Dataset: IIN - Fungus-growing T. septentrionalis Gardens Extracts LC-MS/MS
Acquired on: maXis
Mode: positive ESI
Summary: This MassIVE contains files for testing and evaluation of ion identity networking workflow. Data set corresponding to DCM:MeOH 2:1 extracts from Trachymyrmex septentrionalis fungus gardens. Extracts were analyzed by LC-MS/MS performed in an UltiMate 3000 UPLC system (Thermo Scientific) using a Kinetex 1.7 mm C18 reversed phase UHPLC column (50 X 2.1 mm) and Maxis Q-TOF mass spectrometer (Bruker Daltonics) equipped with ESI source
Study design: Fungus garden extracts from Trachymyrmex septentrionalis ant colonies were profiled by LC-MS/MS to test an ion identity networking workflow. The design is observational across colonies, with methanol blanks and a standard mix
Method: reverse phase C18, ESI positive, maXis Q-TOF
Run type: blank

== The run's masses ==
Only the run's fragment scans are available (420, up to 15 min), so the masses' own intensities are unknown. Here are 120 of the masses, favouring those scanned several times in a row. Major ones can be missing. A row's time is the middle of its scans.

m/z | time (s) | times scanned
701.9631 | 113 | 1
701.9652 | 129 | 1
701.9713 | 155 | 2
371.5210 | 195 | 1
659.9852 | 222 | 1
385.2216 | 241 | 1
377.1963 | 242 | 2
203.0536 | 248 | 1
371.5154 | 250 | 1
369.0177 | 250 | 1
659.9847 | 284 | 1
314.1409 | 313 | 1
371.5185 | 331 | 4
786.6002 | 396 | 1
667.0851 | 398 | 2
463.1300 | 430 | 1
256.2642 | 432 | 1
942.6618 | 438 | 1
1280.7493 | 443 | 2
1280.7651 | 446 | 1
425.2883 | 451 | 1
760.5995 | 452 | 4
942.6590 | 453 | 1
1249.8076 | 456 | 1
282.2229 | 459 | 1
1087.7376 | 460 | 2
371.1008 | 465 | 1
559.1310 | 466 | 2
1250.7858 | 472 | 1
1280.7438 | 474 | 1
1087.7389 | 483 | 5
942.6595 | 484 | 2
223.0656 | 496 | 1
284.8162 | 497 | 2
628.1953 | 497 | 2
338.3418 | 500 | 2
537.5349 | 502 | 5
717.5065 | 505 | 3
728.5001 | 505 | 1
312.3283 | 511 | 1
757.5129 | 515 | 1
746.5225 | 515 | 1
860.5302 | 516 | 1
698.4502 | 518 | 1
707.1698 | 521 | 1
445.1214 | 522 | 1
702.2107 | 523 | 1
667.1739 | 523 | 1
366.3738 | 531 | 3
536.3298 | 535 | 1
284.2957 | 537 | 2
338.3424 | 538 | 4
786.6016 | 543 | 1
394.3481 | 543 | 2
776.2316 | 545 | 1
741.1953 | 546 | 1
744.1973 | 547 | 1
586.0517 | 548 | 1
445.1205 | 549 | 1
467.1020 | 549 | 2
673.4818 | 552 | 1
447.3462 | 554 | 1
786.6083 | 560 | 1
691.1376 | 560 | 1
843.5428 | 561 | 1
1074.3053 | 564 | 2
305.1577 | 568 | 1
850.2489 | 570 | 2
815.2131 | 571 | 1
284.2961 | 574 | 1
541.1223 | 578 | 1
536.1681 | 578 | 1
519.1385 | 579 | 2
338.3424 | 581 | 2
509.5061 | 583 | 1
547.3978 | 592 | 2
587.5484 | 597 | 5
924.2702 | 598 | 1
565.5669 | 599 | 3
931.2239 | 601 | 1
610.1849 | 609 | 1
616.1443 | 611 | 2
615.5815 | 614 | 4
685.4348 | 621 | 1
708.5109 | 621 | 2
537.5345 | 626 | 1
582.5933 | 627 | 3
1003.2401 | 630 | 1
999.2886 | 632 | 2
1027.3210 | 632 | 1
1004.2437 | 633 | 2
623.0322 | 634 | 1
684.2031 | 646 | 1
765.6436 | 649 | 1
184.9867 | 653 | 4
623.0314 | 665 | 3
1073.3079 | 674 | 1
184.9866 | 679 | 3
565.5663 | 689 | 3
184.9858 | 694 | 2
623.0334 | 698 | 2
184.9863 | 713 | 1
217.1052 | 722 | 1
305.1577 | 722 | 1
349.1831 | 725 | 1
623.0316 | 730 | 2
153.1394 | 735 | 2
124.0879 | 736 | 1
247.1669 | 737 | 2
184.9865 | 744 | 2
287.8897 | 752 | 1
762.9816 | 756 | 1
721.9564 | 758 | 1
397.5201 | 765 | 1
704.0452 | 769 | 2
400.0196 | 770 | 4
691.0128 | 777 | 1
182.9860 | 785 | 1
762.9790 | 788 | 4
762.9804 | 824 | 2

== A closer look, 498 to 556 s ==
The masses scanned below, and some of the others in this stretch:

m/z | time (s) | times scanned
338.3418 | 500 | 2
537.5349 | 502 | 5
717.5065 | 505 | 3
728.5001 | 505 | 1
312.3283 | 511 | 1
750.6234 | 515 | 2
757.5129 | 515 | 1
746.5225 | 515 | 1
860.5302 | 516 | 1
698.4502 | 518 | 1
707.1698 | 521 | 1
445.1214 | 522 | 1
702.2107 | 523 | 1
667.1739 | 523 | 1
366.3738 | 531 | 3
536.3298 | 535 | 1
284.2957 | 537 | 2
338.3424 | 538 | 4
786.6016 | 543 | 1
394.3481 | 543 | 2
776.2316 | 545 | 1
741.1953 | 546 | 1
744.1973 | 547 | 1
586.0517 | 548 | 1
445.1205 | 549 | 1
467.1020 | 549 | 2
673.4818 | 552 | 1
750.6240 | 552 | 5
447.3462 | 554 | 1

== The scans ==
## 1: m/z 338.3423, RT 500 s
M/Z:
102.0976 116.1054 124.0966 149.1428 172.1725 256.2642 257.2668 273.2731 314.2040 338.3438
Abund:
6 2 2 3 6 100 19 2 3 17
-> Tentatively N-cyclohexylhexadecanamide, CCCCCCCCCCCCCCCC(=O)NC1CCCCC1 or a related isomer (C22H43NO, [M+H]+). This scan alone may not settle the call. (p = 0.67).
Peaks:
338.3438: precursor
256.2642: C16H34NO+

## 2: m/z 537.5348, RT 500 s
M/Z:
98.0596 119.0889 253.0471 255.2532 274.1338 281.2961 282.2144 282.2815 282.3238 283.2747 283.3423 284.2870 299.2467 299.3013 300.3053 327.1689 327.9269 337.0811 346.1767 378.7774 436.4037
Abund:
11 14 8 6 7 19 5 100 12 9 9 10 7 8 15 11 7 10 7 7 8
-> Ion formula probably C34H69N2O2+.

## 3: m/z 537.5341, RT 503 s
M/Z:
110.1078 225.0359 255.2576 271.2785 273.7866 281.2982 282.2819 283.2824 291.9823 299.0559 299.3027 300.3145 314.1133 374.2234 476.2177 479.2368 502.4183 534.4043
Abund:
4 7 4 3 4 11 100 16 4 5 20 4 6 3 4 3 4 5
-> Ion formula probably C34H69N2O2+. The call may need more than this one scan.

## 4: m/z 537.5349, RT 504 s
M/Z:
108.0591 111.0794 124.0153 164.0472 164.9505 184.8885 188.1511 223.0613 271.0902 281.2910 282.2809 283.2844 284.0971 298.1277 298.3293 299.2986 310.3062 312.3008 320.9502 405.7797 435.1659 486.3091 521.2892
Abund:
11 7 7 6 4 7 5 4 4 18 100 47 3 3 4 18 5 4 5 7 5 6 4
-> Ranked ion formulas (unconfirmed): C34H69N2O2+, score 0.12.

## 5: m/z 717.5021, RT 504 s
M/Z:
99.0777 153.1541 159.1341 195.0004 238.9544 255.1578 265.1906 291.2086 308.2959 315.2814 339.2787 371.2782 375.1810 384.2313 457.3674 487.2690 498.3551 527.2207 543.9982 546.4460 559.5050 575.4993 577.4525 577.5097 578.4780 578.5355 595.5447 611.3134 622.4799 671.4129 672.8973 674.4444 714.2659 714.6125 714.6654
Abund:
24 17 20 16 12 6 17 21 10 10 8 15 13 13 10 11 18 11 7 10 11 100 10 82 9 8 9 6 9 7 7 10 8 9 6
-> Ion formula probably C39H74O9P+. This scan alone may not settle the call. (p = 0.72).
Peaks:
559.5050: C37H67O3+
375.1810: C21H27O6+
371.2782: C21H39O5+
265.1906: C13H30O3P+
255.1578: C14H23O4+
Ranked candidates for C39H73O9P [M+H]+:
CCCCCCC=CCCCCCCCCCC(=O)OC(COC(=O)CCCCCCCC=CCCCCCC)COP(=O)(O)OCCO (0.23)
Phosphatidyl ethanol, CCCCCCC=CCCCCCCCC(=O)OC(COC(=O)CCCCCCCC=CCCCCCCCC)COP(=O)(O)OCCO (0.19)
not listed (0.58)

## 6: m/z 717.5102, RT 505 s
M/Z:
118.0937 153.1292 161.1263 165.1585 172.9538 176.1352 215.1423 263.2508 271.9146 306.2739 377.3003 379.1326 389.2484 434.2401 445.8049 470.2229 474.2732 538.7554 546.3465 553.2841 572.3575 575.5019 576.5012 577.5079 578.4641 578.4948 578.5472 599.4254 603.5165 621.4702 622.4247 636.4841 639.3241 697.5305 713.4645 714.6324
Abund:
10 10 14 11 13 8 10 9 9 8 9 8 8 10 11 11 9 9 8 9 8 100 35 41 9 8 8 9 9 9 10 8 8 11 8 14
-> Ion formula probably C39H74O9P+. This scan alone may not settle the call. (p = 0.72).
Peaks:
575.5019: C37H67O4+
389.2484: C27H33O2+
215.1423: C15H19O+
Ranked candidates for C39H73O9P [M+H]+:
CCCCCCC=CCCCCCCCCCC(=O)OC(COC(=O)CCCCCCCC=CCCCCCC)COP(=O)(O)OCCO (0.23)
Phosphatidyl ethanol, CCCCCCC=CCCCCCCCC(=O)OC(COC(=O)CCCCCCCC=CCCCCCCCC)COP(=O)(O)OCCO (0.19)
not listed (0.58)

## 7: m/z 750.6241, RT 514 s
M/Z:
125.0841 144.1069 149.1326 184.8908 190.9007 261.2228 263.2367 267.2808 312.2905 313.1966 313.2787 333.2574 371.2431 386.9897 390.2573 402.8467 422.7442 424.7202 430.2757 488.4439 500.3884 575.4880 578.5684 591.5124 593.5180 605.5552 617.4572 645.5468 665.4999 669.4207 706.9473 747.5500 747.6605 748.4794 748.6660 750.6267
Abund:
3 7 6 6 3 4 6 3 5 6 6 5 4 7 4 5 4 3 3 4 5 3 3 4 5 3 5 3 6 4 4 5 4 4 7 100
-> Ion formula probably C45H84NO7+.

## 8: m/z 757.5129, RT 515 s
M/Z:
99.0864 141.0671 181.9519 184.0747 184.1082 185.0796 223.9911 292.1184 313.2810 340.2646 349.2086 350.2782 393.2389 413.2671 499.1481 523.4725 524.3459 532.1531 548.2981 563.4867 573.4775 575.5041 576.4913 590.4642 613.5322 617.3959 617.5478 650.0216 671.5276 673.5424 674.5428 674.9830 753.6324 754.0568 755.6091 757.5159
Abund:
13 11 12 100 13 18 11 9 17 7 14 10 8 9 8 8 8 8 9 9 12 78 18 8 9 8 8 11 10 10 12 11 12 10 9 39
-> A weak lead: LPS 34:5, C40H70NO9P, [M+NH4]+. (p = 0.52).
Peaks:
757.5159: precursor
617.3959: C31H58N2O8P+
548.2981: C26H47NO9P+
340.2646: C23H34NO+
292.1184: C15H18NO5+
184.1082: C6H19NO3P+

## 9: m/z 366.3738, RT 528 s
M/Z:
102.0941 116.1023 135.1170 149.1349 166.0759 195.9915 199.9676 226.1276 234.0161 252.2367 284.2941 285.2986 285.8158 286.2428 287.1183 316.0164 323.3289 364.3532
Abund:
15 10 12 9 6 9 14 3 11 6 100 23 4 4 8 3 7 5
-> Likely N-cyclohexyloctadecanamide, CCCCCCCCCCCCCCCCCC(=O)NC1CCCCC1 or a close isomer (C24H47NO, [M+H]+). This scan alone may not settle the call. (p = 0.73).
Peaks:
323.3289: C22H43O+
284.2941: C18H38NO+
135.1170: C10H15+

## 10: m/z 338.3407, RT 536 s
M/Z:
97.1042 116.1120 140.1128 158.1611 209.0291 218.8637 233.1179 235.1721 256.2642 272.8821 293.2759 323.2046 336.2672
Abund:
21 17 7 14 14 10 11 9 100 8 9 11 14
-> Ion formula probably C22H44NO+. Much of the strong signal is not assigned to this ion.

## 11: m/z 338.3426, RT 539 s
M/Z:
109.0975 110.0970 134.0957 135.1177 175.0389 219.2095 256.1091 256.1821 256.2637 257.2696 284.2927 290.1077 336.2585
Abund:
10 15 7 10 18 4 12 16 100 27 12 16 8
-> Likely formula C22H43NO ([M+H]+, ion C22H44NO+). This scan alone may not settle the call. (p = 0.87).
Peaks:
284.2927: C18H38NO+
256.2637: C16H34NO+
135.1177: C10H15+
110.0970: C7H12N+
Ranked candidates for C22H43NO [M+H]+:
N-cyclohexylhexadecanamide, CCCCCCCCCCCCCCCC(=O)NC1CCCCC1 (0.31)
not listed (0.69)

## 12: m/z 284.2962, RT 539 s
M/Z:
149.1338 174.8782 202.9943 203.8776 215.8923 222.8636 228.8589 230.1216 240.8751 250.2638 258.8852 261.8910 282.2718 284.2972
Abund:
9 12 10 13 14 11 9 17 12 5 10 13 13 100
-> Ion formula probably C18H38NO+. This scan alone may not settle the call. Much of the strong signal is not assigned to this ion.

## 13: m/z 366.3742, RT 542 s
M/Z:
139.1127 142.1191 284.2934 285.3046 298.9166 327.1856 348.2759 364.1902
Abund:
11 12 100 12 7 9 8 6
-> Likely formula C24H47NO ([M+H]+, ion C24H48NO+). (p = 0.93).
Peaks:
284.2934: C18H38NO+
139.1127: C9H15O+
Ranked candidates for C24H47NO [M+H]+:
N-cyclohexyloctadecanamide, CCCCCCCCCCCCCCCCCC(=O)NC1CCCCC1 (0.46)
not listed (0.54)

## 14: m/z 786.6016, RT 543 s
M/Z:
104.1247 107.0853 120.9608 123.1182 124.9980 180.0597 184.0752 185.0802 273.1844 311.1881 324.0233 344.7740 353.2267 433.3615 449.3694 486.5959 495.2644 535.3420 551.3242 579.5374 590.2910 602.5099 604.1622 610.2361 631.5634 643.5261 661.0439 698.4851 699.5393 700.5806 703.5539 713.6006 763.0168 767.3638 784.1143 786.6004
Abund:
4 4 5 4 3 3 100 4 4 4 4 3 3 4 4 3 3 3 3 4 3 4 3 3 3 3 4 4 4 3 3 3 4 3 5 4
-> PC 36:2, C44H84NO8P, [M+H]+; phosphatidylcholine by its class-specific fragments. Sum composition; the individual chains are not resolved.
Peaks:
786.6004: precursor
184.0752: C12H10NO+

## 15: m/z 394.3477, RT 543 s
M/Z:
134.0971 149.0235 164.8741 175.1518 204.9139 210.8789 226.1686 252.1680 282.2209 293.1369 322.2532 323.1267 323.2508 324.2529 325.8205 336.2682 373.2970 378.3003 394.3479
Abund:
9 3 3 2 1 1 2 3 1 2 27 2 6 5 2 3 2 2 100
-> Tentatively DODPA, CC(C)(C)CC(C)(C)c1ccc(Nc2ccc(C(C)(C)CC(C)(C)C)cc2)cc1 (C28H43N, [M+H]+). (p = 0.57). Class: Benzene and substituted derivatives.
Peaks:
394.3479: precursor
336.2682: C24H34N+
322.2532: C23H32N+
282.2209: C20H28N+
134.0971: C9H12N+
Ranked candidates for C28H43N [M+H]+:
DODPA, CC(C)(C)CC(C)(C)c1ccc(Nc2ccc(C(C)(C)CC(C)(C)C)cc2)cc1 (0.57)
not listed (0.43)

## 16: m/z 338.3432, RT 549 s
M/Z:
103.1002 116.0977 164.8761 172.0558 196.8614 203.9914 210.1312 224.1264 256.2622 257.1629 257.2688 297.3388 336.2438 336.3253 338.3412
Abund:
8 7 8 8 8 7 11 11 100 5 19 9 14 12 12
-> Likely N-cyclohexylhexadecanamide, CCCCCCCCCCCCCCCC(=O)NC1CCCCC1 or a close isomer (C22H43NO, [M+H]+). This scan alone may not settle the call. (p = 0.70).
Peaks:
338.3412: precursor
256.2622: C16H34NO+

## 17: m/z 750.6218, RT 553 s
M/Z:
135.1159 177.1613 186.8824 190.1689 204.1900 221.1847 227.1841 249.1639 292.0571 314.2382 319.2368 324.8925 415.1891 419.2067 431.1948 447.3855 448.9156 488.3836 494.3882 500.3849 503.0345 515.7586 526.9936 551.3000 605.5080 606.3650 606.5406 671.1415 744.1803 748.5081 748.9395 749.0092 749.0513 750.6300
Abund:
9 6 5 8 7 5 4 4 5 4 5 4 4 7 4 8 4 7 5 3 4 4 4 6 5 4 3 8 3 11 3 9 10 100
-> Ion formula probably C45H84NO7+.

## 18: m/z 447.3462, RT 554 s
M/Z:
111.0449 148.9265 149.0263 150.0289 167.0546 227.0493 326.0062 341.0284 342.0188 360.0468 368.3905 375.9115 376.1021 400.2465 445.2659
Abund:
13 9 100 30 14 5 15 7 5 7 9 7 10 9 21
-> Ion formula probably C28H47O4+. Much of the strong signal is not assigned to this ion.

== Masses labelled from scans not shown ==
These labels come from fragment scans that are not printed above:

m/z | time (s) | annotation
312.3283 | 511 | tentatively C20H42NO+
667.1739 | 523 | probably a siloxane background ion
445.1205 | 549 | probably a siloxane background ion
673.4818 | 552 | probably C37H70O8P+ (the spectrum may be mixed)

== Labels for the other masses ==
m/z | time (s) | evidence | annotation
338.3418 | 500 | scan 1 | tentatively N-cyclohexylhexadecanamide or an isomer, C22H43NO [M+H]+, usually a lab contaminant
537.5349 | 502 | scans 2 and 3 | tentatively C34H69N2O2+
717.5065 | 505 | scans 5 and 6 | tentatively C39H74O9P+
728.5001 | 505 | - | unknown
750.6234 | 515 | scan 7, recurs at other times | tentatively C45H84NO7+ (perhaps background, or a peak's tail)
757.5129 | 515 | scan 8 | tentatively LPS 34:5, C40H70NO9P [M+NH4]+
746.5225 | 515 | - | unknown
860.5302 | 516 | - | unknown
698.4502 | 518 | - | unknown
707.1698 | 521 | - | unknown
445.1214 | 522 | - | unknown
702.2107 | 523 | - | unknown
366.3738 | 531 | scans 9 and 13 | likely N-cyclohexyloctadecanamide or an isomer, C24H47NO [M+H]+, usually a lab contaminant
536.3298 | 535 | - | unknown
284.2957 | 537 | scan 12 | tentatively C18H38NO+ (the spectrum may be mixed)
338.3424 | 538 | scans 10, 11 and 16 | likely N-cyclohexylhexadecanamide or an isomer, C22H43NO [M+H]+, usually a lab contaminant
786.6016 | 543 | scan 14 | PC 36:2, C44H84NO8P [M+H]+
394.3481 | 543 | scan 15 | tentatively DODPA, C28H43N [M+H]+, usually a lab contaminant
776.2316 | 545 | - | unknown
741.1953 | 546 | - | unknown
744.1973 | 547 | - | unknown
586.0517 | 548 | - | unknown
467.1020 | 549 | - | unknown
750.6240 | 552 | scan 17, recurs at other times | tentatively C45H84NO7+ (perhaps background, or a peak's tail)
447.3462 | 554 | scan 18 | tentatively C28H47O4+ (the spectrum may be mixed)